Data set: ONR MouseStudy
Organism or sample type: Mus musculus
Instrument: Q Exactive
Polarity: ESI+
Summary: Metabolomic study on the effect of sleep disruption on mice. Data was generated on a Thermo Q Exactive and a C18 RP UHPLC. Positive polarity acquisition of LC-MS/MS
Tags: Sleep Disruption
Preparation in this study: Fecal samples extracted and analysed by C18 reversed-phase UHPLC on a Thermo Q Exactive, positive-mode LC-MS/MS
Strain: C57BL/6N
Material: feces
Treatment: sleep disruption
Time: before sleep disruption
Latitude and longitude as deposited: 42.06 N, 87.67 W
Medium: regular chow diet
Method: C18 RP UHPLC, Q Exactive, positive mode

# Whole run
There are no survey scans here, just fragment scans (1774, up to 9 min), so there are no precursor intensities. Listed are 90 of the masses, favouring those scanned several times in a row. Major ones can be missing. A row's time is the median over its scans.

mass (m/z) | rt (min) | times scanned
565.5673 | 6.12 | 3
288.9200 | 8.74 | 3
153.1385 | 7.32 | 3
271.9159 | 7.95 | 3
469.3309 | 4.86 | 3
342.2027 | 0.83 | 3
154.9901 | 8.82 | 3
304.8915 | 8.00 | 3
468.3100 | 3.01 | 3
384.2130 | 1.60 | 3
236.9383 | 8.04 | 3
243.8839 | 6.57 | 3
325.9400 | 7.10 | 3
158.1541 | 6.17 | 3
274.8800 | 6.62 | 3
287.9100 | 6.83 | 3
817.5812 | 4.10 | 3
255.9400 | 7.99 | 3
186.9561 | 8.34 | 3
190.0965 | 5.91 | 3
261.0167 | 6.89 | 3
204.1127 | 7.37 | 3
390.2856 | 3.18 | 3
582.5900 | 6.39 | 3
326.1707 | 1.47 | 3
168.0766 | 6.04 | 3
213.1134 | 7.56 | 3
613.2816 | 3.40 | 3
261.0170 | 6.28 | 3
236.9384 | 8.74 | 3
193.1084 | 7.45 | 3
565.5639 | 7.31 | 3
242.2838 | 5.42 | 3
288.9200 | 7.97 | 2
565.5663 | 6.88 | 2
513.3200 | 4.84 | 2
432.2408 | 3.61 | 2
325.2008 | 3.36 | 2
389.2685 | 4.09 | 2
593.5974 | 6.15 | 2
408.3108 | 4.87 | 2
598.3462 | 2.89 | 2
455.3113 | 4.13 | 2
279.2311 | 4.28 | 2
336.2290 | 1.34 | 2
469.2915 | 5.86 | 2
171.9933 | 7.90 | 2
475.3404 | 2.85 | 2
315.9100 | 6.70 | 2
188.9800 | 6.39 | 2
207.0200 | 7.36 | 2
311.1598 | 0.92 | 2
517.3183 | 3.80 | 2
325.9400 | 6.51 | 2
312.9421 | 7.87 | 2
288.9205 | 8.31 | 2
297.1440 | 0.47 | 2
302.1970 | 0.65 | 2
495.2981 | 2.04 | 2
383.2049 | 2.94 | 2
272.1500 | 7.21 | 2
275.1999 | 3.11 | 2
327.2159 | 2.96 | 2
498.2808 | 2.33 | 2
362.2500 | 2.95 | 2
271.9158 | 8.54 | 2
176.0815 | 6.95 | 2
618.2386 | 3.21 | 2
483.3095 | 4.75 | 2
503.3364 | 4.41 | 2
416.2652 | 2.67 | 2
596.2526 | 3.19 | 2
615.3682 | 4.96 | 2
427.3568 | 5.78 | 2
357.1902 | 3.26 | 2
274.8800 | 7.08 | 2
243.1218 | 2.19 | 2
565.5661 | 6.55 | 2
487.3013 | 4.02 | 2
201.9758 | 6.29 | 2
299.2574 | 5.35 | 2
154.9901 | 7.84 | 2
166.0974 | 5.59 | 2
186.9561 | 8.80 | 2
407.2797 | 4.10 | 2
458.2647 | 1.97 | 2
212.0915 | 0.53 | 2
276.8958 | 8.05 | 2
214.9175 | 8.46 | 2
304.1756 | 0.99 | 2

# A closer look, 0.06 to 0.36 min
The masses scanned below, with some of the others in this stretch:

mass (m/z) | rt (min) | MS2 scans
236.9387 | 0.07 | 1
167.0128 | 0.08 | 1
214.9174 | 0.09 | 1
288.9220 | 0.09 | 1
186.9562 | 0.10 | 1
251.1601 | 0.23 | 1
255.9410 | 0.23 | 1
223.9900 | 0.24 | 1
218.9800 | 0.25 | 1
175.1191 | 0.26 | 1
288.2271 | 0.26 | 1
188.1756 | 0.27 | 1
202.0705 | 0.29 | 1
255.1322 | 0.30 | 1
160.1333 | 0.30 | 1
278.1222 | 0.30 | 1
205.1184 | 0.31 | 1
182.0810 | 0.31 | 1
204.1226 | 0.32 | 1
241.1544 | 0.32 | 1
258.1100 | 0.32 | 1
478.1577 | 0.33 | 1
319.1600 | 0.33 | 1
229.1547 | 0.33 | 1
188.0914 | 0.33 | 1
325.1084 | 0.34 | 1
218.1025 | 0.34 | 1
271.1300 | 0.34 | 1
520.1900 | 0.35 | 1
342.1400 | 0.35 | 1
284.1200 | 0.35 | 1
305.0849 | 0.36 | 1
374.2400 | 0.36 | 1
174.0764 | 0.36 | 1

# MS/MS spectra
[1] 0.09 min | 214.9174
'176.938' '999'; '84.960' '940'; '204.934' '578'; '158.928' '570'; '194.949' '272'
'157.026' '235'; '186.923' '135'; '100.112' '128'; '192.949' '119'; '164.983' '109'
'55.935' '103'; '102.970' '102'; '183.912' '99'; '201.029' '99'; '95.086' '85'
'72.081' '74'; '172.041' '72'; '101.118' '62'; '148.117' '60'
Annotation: Likely inorganic or metal-containing ion.

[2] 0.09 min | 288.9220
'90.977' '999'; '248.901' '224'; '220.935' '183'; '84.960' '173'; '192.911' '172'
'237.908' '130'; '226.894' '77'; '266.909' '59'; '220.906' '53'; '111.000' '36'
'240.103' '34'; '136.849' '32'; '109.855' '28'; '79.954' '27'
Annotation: Likely inorganic or metal-containing ion.

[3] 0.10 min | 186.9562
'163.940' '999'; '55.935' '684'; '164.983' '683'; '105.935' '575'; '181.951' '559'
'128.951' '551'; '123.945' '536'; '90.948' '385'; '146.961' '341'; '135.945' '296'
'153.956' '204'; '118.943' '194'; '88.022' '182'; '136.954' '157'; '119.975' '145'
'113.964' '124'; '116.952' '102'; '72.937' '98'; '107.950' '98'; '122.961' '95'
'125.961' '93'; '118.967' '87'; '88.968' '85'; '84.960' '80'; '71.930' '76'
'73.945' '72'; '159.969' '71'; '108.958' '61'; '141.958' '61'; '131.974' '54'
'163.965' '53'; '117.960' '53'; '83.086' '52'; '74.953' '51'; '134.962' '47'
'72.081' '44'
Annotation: Likely inorganic or metal-containing ion.

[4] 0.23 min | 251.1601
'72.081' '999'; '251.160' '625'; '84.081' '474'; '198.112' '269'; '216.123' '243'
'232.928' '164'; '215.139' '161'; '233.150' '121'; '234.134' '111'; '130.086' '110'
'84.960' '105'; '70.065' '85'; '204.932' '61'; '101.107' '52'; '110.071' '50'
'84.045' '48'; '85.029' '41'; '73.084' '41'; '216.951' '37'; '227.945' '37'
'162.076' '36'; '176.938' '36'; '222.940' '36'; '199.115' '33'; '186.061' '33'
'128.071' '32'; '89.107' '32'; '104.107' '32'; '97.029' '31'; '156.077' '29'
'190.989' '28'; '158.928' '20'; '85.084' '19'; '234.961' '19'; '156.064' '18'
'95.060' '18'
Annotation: C10H23N2O5+; most likely C10H22N2O5 as [M+H]+. No structure assigned.
Annotated peaks:
- m/z 70.065 C4H8N+ loss of C6H15NO5
- m/z 72.081 C4H10N+ loss of C6H13NO5
- m/z 84.045 C4H6NO+
- m/z 84.081 C5H10N+ loss of C5H13NO5
- m/z 85.029 C4H5O2+
- m/z 101.107 C5H13N2+ loss of C5H10O5
- m/z 130.086 C6H12NO2+ loss of C4H11NO3
- m/z 198.112 C10H16NO3+ loss of 2 H2O + NH3
- m/z 215.139 C10H19N2O3+ loss of 2 H2O
- m/z 216.123 C10H18NO4+ loss of H2O + NH3
- m/z 233.150 C10H21N2O4+ loss of H2O
- m/z 234.134 C10H20NO5+ loss of NH3
- m/z 251.160 precursor
Chance of each structure for C10H22N2O5 [M+H]+:
- NCCCCNCC(=O)C(O)C(O)C(O)CO (in silico): 0.05
- NCCCCNCC1(O)OC(CO)C(O)C1O (in silico): 0.04
- NCCCCNCC1(O)OCC(O)C(O)C1O (in silico): 0.03
- other: 0.88

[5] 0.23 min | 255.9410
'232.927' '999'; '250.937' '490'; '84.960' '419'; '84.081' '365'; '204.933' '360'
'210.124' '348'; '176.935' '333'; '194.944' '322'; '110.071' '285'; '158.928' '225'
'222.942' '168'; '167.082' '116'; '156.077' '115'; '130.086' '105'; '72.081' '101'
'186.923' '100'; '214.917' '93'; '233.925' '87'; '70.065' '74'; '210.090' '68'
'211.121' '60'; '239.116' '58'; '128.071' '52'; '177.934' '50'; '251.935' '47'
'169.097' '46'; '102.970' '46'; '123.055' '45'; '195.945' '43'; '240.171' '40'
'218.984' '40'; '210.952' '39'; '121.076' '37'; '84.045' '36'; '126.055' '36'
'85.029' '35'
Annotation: Likely inorganic or metal-containing ion.

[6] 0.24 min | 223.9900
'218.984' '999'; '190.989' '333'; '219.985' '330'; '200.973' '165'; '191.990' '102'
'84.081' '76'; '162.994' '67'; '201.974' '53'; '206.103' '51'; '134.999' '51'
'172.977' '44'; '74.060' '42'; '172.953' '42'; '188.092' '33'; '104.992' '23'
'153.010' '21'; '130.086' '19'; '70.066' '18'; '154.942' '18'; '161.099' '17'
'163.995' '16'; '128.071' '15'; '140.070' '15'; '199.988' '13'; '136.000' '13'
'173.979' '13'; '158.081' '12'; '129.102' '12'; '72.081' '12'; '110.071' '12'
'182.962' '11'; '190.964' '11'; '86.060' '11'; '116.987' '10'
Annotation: Likely metal adduct ion.

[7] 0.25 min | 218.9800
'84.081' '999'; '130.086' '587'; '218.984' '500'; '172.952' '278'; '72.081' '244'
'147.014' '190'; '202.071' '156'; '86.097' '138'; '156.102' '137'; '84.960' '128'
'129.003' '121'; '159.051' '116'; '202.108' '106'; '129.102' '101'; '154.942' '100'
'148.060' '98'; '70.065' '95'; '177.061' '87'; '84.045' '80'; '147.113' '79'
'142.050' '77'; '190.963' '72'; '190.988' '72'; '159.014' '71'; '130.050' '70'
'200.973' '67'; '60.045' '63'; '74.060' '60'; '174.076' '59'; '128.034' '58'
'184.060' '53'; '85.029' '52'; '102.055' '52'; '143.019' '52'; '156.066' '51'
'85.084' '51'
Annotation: Likely inorganic or metal-containing ion. A better scan would help confirm this.

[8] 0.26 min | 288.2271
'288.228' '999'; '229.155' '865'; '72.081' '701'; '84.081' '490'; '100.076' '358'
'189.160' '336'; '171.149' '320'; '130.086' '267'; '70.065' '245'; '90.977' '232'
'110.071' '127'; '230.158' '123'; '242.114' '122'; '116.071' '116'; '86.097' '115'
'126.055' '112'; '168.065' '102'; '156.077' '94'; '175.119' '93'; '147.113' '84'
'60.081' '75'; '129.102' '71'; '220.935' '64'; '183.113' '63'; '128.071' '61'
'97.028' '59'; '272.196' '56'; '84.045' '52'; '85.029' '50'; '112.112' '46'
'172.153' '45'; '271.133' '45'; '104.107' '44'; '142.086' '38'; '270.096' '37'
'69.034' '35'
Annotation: Tentative composition C14H30N3O3+.
Annotated peaks:
- m/z 60.081 C3H10N+
- m/z 69.034 C4H5O+
- m/z 70.065 C4H8N+
- m/z 72.081 C4H10N+
- m/z 84.045 C4H6NO+
- m/z 84.081 C5H10N+
- m/z 85.029 C4H5O2+
- m/z 86.097 C5H12N+
- m/z 97.028 C5H5O2+
- m/z 100.076 C5H10NO+ loss of C9H20N2O2
- m/z 104.107 C5H14NO+ loss of C9H16N2O2
- m/z 110.071 C5H8N3+
- m/z 112.112 C7H14N+ loss of C7H16N2O3
- m/z 116.071 C5H10NO2+ loss of C9H20N2O
- m/z 126.055 C6H8NO2+
- m/z 128.071 C6H10NO2+ loss of C8H20N2O
- m/z 129.102 C6H13N2O+ loss of C8H17NO2
- m/z 130.086 C6H12NO2+ loss of C8H18N2O
- m/z 142.086 C7H12NO2+ loss of C7H18N2O
- m/z 147.113 C6H15N2O2+ loss of C8H15NO
- m/z 156.077 C6H10N3O2+
- m/z 171.149 C9H19N2O+ loss of C5H11NO2
- m/z 189.160 C9H21N2O2+ loss of C5H9NO
- m/z 229.155 C11H21N2O3+ loss of C3H9N
- m/z 272.196 C13H26N3O3+ loss of CH4
- m/z 288.228 precursor

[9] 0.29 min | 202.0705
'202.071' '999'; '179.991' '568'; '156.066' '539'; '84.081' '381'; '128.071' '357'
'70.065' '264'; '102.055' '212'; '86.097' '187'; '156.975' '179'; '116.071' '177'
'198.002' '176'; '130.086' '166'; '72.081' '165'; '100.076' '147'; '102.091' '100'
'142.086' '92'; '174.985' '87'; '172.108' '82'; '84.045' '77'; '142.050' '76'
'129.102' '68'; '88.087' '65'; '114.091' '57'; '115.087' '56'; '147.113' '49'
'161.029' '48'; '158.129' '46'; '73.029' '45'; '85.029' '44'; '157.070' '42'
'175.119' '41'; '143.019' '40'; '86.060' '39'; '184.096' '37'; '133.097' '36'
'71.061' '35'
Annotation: The ion is C8H12NO5+.
Annotated peaks:
- m/z 70.065 C4H8N+ loss of C4H4O5
- m/z 72.081 C4H10N+ loss of C4H2O5
- m/z 73.029 C3H5O2+ loss of C5H7NO3
- m/z 84.045 C4H6NO+ loss of C4H6O4
- m/z 84.081 C5H10N+ loss of C3H2O5
- m/z 85.029 C4H5O2+ loss of C4H7NO3
- m/z 86.060 C4H8NO+ loss of C4H4O4
- m/z 86.097 C5H12N+ loss of C3O5
- m/z 100.076 C5H10NO+ loss of C3H2O4
- m/z 102.055 C4H8NO2+ loss of C4H4O3
- m/z 102.091 C5H12NO+ loss of C3O4
- m/z 114.091 C6H12NO+ loss of C2O4
- m/z 116.071 C5H10NO2+ loss of C3H2O3
- m/z 128.071 C6H10NO2+ loss of C2H2O3
- m/z 130.086 C6H12NO2+ loss of C2O3
- m/z 142.050 C6H8NO3+ loss of C2H4O2
- m/z 156.066 C7H10NO3+ loss of CH2O2
- m/z 202.071 precursor

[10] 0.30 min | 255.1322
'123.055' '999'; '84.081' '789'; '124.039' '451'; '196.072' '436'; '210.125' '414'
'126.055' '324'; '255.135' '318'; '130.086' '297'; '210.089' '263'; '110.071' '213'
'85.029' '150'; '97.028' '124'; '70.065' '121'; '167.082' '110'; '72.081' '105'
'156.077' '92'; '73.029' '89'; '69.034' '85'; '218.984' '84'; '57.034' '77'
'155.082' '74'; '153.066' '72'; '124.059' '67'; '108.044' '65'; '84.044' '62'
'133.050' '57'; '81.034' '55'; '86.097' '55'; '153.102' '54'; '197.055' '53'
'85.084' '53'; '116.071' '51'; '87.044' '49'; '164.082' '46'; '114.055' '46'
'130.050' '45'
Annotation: C10H20N2NaO4+; most likely C10H20N2O4 as [M+Na]+. No structure assigned. Another ion of the same compound would help confirm this.
Annotated peaks:
- m/z 57.034 C3H5O+ loss of C7H15N2NaO3
- m/z 69.034 C4H5O+ loss of C6H15N2NaO3
- m/z 70.065 C4H8N+ loss of C6H12NNaO4
- m/z 72.081 C4H10N+ loss of C6H10NNaO4
- m/z 73.029 C3H5O2+ loss of C7H15N2NaO2
- m/z 81.034 C5H5O+
- m/z 84.044 C4H6NO+ loss of C6H14NNaO3
- m/z 84.081 C5H10N+ loss of C5H10NNaO4
- m/z 85.029 C4H5O2+ loss of C6H15N2NaO2
- m/z 86.097 C5H12N+ loss of C5H8NNaO4
- m/z 87.044 C4H7O2+ loss of C6H13N2NaO2
- m/z 97.028 C5H5O2+
- m/z 108.044 C6H6NO+
- m/z 114.055 C5H8NO2+ loss of C5H12NNaO2
- m/z 116.071 C5H10NO2+ loss of C5H10NNaO2
- m/z 123.055 C6H7N2O+
- m/z 124.039 C6H6NO2+
- m/z 126.055 C6H8NO2+
- m/z 130.050 C5H8NO3+ loss of C5H12NNaO
- m/z 130.086 C6H12NO2+ loss of C4H8NNaO2
- m/z 133.050 C5H9O4+ loss of C5H11N2Na
- m/z 153.066 C7H9N2O2+
- m/z 153.102 C8H13N2O+
- m/z 155.082 C7H11N2O2+
- m/z 167.082 C8H11N2O2+

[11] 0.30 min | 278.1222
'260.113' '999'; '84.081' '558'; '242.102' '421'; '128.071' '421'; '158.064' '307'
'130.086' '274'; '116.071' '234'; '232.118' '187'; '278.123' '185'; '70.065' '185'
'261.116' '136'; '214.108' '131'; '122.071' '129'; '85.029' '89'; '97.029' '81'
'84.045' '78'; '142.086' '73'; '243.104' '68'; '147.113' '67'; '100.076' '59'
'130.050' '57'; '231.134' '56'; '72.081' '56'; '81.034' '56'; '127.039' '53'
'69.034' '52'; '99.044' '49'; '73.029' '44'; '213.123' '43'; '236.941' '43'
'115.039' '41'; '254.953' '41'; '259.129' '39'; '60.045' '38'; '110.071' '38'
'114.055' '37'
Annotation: C11H20NO7+; most likely C11H19NO7 as [M+H]+. No structure assigned.
Annotated peaks:
- m/z 69.034 C4H5O+
- m/z 70.065 C4H8N+
- m/z 72.081 C4H10N+
- m/z 73.029 C3H5O2+
- m/z 81.034 C5H5O+ loss of C6H15NO6
- m/z 84.045 C4H6NO+ loss of C7H14O6
- m/z 84.081 C5H10N+ loss of C6H10O7
- m/z 85.029 C4H5O2+ loss of C7H15NO5
- m/z 97.029 C5H5O2+ loss of C6H15NO5
- m/z 99.044 C5H7O2+ loss of C6H13NO5
- m/z 100.076 C5H10NO+ loss of C6H10O6
- m/z 115.039 C5H7O3+ loss of C6H13NO4
- m/z 116.071 C5H10NO2+ loss of C6H10O5
- m/z 127.039 C6H7O3+ loss of C5H13NO4
- m/z 128.071 C6H10NO2+ loss of C5H10O5
- m/z 130.050 C5H8NO3+ loss of C6H12O4
- m/z 130.086 C6H12NO2+ loss of C5H8O5
- m/z 142.086 C7H12NO2+ loss of C4H8O5
- m/z 214.108 C10H16NO4+ loss of CH2O2 + H2O
- m/z 232.118 C10H18NO5+ loss of CH2O2
- m/z 242.102 C11H16NO5+ loss of 2 H2O
- m/z 260.113 C11H18NO6+ loss of H2O
- m/z 278.123 precursor
Chance of each structure for C11H19NO7 [M+H]+:
- O=C(CN1CCCC1C(=O)O)C(O)C(O)C(O)CO: 0.24
- N-(1-Deoxy-1-fructosyl)proline, O=C(O)C1CCCN1CC1(O)OC(CO)C(O)C1O: 0.15
- O=C(O)C1CCCN1CC1(O)OCC(O)C(O)C1O: 0.11
- O=C(OCC1(O)OC(CO)C(O)C1O)C1CCCN1: 0.04
- O=CC(OC(=O)C1CCCN1)C(O)C(O)C(O)CO: 0.03
- other: 0.43

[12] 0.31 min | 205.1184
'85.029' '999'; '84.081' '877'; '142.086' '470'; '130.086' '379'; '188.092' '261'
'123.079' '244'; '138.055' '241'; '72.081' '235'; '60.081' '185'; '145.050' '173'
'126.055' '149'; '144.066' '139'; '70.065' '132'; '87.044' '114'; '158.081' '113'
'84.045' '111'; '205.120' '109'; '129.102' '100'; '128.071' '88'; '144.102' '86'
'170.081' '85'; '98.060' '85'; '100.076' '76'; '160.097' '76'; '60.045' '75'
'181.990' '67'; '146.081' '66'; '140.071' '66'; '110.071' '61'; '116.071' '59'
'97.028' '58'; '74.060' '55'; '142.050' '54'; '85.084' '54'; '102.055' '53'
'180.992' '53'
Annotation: C8H17N2O4+; most likely C8H16N2O4 as [M+H]+. No structure assigned.
Annotated peaks:
- m/z 60.045 C2H6NO+ loss of C6H11NO3
- m/z 60.081 C3H10N+ loss of C5H7NO4
- m/z 70.065 C4H8N+ loss of C4H9NO4
- m/z 72.081 C4H10N+ loss of C4H7NO4
- m/z 74.060 C3H8NO+ loss of C5H9NO3
- m/z 84.045 C4H6NO+ loss of C4H11NO3
- m/z 84.081 C5H10N+ loss of C3H7NO4
- m/z 85.029 C4H5O2+ loss of C4H12N2O2
- m/z 87.044 C4H7O2+ loss of C4H10N2O2
- m/z 97.028 C5H5O2+
- m/z 98.060 C5H8NO+ loss of C3H9NO3
- m/z 100.076 C5H10NO+ loss of C3H7NO3
- m/z 102.055 C4H8NO2+ loss of C4H9NO2
- m/z 116.071 C5H10NO2+ loss of C3H7NO2
- m/z 126.055 C6H8NO2+
- m/z 128.071 C6H10NO2+ loss of C2H7NO2
- m/z 129.102 C6H13N2O+ loss of C2H4O3
- m/z 130.086 C6H12NO2+ loss of C2H5NO2
- m/z 138.055 C7H8NO2+
- m/z 140.071 C7H10NO2+
- m/z 142.050 C6H8NO3+
- m/z 142.086 C7H12NO2+ loss of CH5NO2
- m/z 144.066 C6H10NO3+ loss of C2H7NO
- m/z 144.102 C7H14NO2+ loss of CH3NO2
- m/z 145.050 C6H9O4+ loss of C2H8N2
- m/z 146.081 C6H12NO3+ loss of C2H5NO
- m/z 158.081 C7H12NO3+ loss of CH5NO
- m/z 160.097 C7H14NO3+ loss of CH3NO
- m/z 170.081 C8H12NO3+ loss of H2O + NH3
- m/z 188.092 C8H14NO4+ loss of NH3
- m/z 205.120 precursor
Chance of each structure for C8H16N2O4 [M+H]+:
- CML - carboxymethyl lysine, NC(CCCCNCC(=O)O)C(=O)O: 0.16
- 6-amino-2-[(2-hydroxyacetyl)amino]hexanoic acid, NCCCCC(NC(=O)CO)C(=O)O (in silico): 0.05
- GALA- N6 glycoloyl lysine, NC(CCCCNC(=O)CO)C(=O)O: 0.04
- N-(1-Carboxymethyl)-lysine, NCCCCC(NCC(=O)O)C(=O)O: 0.03
- other: 0.72

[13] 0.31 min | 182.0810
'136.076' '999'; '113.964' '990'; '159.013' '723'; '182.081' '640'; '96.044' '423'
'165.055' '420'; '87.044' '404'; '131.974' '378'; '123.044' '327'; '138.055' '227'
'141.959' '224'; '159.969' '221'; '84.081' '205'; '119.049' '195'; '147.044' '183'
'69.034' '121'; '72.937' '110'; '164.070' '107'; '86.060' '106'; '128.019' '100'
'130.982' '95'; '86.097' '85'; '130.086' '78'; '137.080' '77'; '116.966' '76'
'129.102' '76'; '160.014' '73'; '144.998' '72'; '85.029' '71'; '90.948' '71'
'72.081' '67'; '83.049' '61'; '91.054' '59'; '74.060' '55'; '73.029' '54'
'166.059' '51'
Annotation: Tentative composition C9H12NO3+.
Annotated peaks:
- m/z 69.034 C4H5O+ loss of C5H7NO2
- m/z 73.029 C3H5O2+ loss of C6H7NO
- m/z 74.060 C3H8NO+ loss of C6H4O2
- m/z 83.049 C5H7O+ loss of C4H5NO2
- m/z 84.081 C5H10N+ loss of C4H2O3
- m/z 85.029 C4H5O2+ loss of C5H7NO
- m/z 86.060 C4H8NO+ loss of C5H4O2
- m/z 87.044 C4H7O2+ loss of C5H5NO
- m/z 91.054 C7H7+ loss of C2H5NO3
- m/z 96.044 C5H6NO+ loss of C4H6O2
- m/z 119.049 C8H7O+ loss of CH5NO2
- m/z 123.044 C7H7O2+ loss of C2H5NO
- m/z 136.076 C8H10NO+ loss of CH2O2
- m/z 138.055 C7H8NO2+ loss of C2H4O
- m/z 147.044 C9H7O2+ loss of H2O + NH3
- m/z 164.070 C9H10NO2+ loss of H2O
- m/z 165.055 C9H9O3+ loss of NH3
- m/z 182.081 precursor

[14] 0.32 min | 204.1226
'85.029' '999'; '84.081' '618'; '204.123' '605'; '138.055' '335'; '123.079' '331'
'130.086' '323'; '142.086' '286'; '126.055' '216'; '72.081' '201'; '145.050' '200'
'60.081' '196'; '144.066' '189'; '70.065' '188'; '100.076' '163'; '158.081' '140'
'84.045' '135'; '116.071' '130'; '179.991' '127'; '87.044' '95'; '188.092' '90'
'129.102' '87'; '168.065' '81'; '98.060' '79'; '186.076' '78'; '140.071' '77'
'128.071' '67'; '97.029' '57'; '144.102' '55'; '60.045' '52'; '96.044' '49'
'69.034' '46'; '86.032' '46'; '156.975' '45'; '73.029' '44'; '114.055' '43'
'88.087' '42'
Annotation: The ion is C9H18NO4+.
Annotated peaks:
- m/z 60.045 C2H6NO+ loss of C7H12O3
- m/z 60.081 C3H10N+ loss of C6H8O4
- m/z 69.034 C4H5O+ loss of C5H13NO3
- m/z 70.065 C4H8N+ loss of C5H10O4
- m/z 72.081 C4H10N+ loss of C5H8O4
- m/z 73.029 C3H5O2+ loss of C6H13NO2
- m/z 84.045 C4H6NO+ loss of C5H12O3
- m/z 84.081 C5H10N+ loss of C4H8O4
- m/z 85.029 C4H5O2+ loss of C5H13NO2
- m/z 87.044 C4H7O2+ loss of C5H11NO2
- m/z 96.044 C5H6NO+
- m/z 97.029 C5H5O2+
- m/z 98.060 C5H8NO+ loss of C4H10O3
- m/z 100.076 C5H10NO+ loss of C4H8O3
- m/z 114.055 C5H8NO2+ loss of C4H10O2
- m/z 116.071 C5H10NO2+ loss of C4H8O2
- m/z 126.055 C6H8NO2+
- m/z 128.071 C6H10NO2+ loss of C3H8O2
- m/z 130.086 C6H12NO2+ loss of C3H6O2
- m/z 138.055 C7H8NO2+
- m/z 140.071 C7H10NO2+
- m/z 142.086 C7H12NO2+ loss of C2H6O2
- m/z 144.066 C6H10NO3+ loss of C3H8O
- m/z 144.102 C7H14NO2+ loss of C2H4O2
- m/z 145.050 C6H9O4+ loss of C3H9N
- m/z 158.081 C7H12NO3+ loss of C2H6O
- m/z 188.092 C8H14NO4+ loss of CH4
- m/z 204.123 precursor

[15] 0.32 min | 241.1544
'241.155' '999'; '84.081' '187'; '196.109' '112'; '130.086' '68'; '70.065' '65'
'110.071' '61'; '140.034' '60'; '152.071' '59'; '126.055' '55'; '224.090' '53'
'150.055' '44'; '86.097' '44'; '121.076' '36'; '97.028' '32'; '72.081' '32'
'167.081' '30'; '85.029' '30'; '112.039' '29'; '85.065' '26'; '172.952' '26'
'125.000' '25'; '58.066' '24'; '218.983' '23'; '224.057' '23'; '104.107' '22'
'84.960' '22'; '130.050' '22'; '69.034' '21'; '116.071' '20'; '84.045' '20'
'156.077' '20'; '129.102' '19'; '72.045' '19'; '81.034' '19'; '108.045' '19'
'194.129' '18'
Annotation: Tentative composition C12H21N2O3+.
Annotated peaks:
- m/z 58.066 C3H8N+ loss of C9H13NO3
- m/z 69.034 C4H5O+ loss of C8H16N2O2
- m/z 70.065 C4H8N+ loss of C8H13NO3
- m/z 72.045 C3H6NO+ loss of C9H15NO2
- m/z 72.081 C4H10N+ loss of C8H11NO3
- m/z 81.034 C5H5O+ loss of C7H16N2O2
- m/z 84.045 C4H6NO+ loss of C8H15NO2
- m/z 84.081 C5H10N+ loss of C7H11NO3
- m/z 85.029 C4H5O2+ loss of C8H16N2O
- m/z 85.065 C5H9O+ loss of C7H12N2O2
- m/z 86.097 C5H12N+ loss of C7H9NO3
- m/z 97.028 C5H5O2+ loss of C7H16N2O
- m/z 104.107 C5H14NO+ loss of C7H7NO2
- m/z 108.045 C6H6NO+ loss of C6H15NO2
- m/z 112.039 C5H6NO2+ loss of C7H15NO
- m/z 116.071 C5H10NO2+ loss of C7H11NO
- m/z 121.076 C7H9N2+ loss of C5H12O3
- m/z 126.055 C6H8NO2+ loss of C6H13NO
- m/z 129.102 C6H13N2O+ loss of C6H8O2
- m/z 130.050 C5H8NO3+ loss of C7H13N
- m/z 130.086 C6H12NO2+ loss of C6H9NO
- m/z 140.034 C6H6NO3+ loss of C6H15N
- m/z 152.071 C8H10NO2+ loss of C4H11NO
- m/z 167.081 C8H11N2O2+ loss of C4H10O
- m/z 241.155 precursor

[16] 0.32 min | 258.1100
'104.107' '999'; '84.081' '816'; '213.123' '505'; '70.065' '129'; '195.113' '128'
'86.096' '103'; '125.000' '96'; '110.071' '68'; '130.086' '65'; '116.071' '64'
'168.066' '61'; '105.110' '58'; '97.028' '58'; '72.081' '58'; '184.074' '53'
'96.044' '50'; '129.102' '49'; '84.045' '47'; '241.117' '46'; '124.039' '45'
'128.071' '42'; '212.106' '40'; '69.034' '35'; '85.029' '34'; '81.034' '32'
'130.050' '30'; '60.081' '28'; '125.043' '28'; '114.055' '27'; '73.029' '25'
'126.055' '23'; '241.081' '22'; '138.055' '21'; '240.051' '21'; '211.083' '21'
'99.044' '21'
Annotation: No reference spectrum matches. No confident formula. By mass alone: 116.071 C5H10NO2+, 104.107 C5H14NO+, 86.096 C5H12N+, 84.081 C5H10N+, 72.081 C4H10N+, 70.065 C4H8N+. Commonly read as 104.107 (choline), 84.081 (lysine or pipecolate immonium), though other structures fit.

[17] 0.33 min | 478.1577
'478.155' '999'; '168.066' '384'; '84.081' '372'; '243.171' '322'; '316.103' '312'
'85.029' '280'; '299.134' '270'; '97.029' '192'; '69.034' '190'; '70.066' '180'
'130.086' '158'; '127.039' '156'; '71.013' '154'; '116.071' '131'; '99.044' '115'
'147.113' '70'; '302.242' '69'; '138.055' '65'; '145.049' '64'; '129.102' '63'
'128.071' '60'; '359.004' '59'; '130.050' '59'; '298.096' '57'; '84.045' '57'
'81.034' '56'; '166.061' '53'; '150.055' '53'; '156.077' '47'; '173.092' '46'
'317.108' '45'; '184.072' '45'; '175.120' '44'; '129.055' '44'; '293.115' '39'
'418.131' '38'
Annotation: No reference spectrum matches. No confident formula. Precursor loses C6H10O5 to 316.103, C6H12O6 to 298.096. By mass alone: 130.050 C5H8NO3+, 116.071 C5H10NO2+, 85.029 C4H5O2+, 84.081 C5H10N+, 84.045 C4H6NO+, 71.013 C3H3O2+, 70.066 C4H8N+. Commonly read as 84.081 (lysine or pipecolate immonium), 70.066 (proline immonium), though other structures fit.

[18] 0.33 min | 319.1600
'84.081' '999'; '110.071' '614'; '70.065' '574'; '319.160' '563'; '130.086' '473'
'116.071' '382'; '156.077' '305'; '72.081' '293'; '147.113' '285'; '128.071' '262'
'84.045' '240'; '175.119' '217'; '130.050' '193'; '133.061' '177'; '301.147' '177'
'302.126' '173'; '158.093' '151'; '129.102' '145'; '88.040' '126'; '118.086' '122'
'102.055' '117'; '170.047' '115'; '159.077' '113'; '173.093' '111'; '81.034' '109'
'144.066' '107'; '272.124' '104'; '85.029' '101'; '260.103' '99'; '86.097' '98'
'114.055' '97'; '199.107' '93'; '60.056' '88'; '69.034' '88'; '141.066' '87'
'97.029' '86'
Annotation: Tentative composition C12H23N4O6+. A better scan would help confirm this.
Annotated peaks:
- m/z 69.034 C4H5O+
- m/z 70.065 C4H8N+
- m/z 72.081 C4H10N+
- m/z 81.034 C5H5O+
- m/z 84.045 C4H6NO+
- m/z 84.081 C5H10N+
- m/z 85.029 C4H5O2+
- m/z 86.097 C5H12N+
- m/z 88.040 C3H6NO2+
- m/z 97.029 C5H5O2+
- m/z 102.055 C4H8NO2+
- m/z 110.071 C5H8N3+
- m/z 114.055 C5H8NO2+
- m/z 116.071 C5H10NO2+
- m/z 118.086 C5H12NO2+
- m/z 128.071 C6H10NO2+ loss of C6H13N3O4
- m/z 129.102 C6H13N2O+ loss of C6H10N2O5
- m/z 130.050 C5H8NO3+ loss of C7H15N3O3
- m/z 130.086 C6H12NO2+ loss of C6H11N3O4
- m/z 133.061 C4H9N2O3+ loss of C8H14N2O3
- m/z 141.066 C6H9N2O2+ loss of C6H14N2O4
- m/z 144.066 C6H10NO3+ loss of C6H13N3O3
- m/z 147.113 C6H15N2O2+ loss of C6H8N2O4
- m/z 156.077 C6H10N3O2+ loss of C6H13NO4
- m/z 158.093 C6H12N3O2+ loss of C6H11NO4
- m/z 159.077 C6H11N2O3+ loss of C6H12N2O3
- m/z 173.093 C7H13N2O3+ loss of C5H10N2O3
- m/z 175.119 C6H15N4O2+ loss of C6H8O4
- m/z 199.107 C9H15N2O3+ loss of C3H8N2O3
- m/z 272.124 C11H18N3O5+ loss of CH5NO
- m/z 319.160 precursor

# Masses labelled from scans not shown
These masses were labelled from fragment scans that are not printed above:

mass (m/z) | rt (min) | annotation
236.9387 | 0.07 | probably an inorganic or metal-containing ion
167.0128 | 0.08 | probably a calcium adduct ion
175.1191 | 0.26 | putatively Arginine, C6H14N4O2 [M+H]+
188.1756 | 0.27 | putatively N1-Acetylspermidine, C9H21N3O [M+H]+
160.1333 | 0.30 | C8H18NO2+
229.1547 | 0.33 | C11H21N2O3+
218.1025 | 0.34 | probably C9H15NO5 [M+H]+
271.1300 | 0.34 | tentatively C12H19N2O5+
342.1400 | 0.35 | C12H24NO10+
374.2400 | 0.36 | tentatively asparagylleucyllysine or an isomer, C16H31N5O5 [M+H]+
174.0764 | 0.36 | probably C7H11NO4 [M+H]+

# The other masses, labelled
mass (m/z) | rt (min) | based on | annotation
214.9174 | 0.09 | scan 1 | probably an inorganic or metal-containing ion
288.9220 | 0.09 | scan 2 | probably an inorganic or metal-containing ion
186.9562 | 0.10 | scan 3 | probably an inorganic or metal-containing ion
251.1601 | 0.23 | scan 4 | probably C10H22N2O5 [M+H]+
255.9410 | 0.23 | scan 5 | probably an inorganic or metal-containing ion
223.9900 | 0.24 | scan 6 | probably a metal adduct ion
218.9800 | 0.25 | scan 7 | probably an inorganic or metal-containing ion
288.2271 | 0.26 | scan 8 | tentatively C14H30N3O3+
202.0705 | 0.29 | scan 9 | C8H12NO5+
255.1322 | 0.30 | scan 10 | probably C10H20N2O4 [M+Na]+
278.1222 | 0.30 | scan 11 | probably C11H19NO7 [M+H]+
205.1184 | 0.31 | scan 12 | probably C8H16N2O4 [M+H]+
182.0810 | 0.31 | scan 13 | tentatively C9H12NO3+
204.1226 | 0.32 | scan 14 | C9H18NO4+
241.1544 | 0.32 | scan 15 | tentatively C12H21N2O3+
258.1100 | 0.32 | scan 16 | unassigned
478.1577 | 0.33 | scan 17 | unassigned
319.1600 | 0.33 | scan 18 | tentatively C12H23N4O6+
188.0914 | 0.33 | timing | probably [M+H-NH3]+ of the molecule that gives 205.1184 (C8H16N2O4)
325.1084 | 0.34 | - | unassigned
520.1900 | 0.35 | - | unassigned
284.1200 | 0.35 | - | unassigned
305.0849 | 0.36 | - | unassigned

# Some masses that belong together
- At 0.31 min, 2 masses probably come from one molecule, C8H16N2O4: 205.1184 [M+H]+ and 188.0914 [M+H-NH3]+.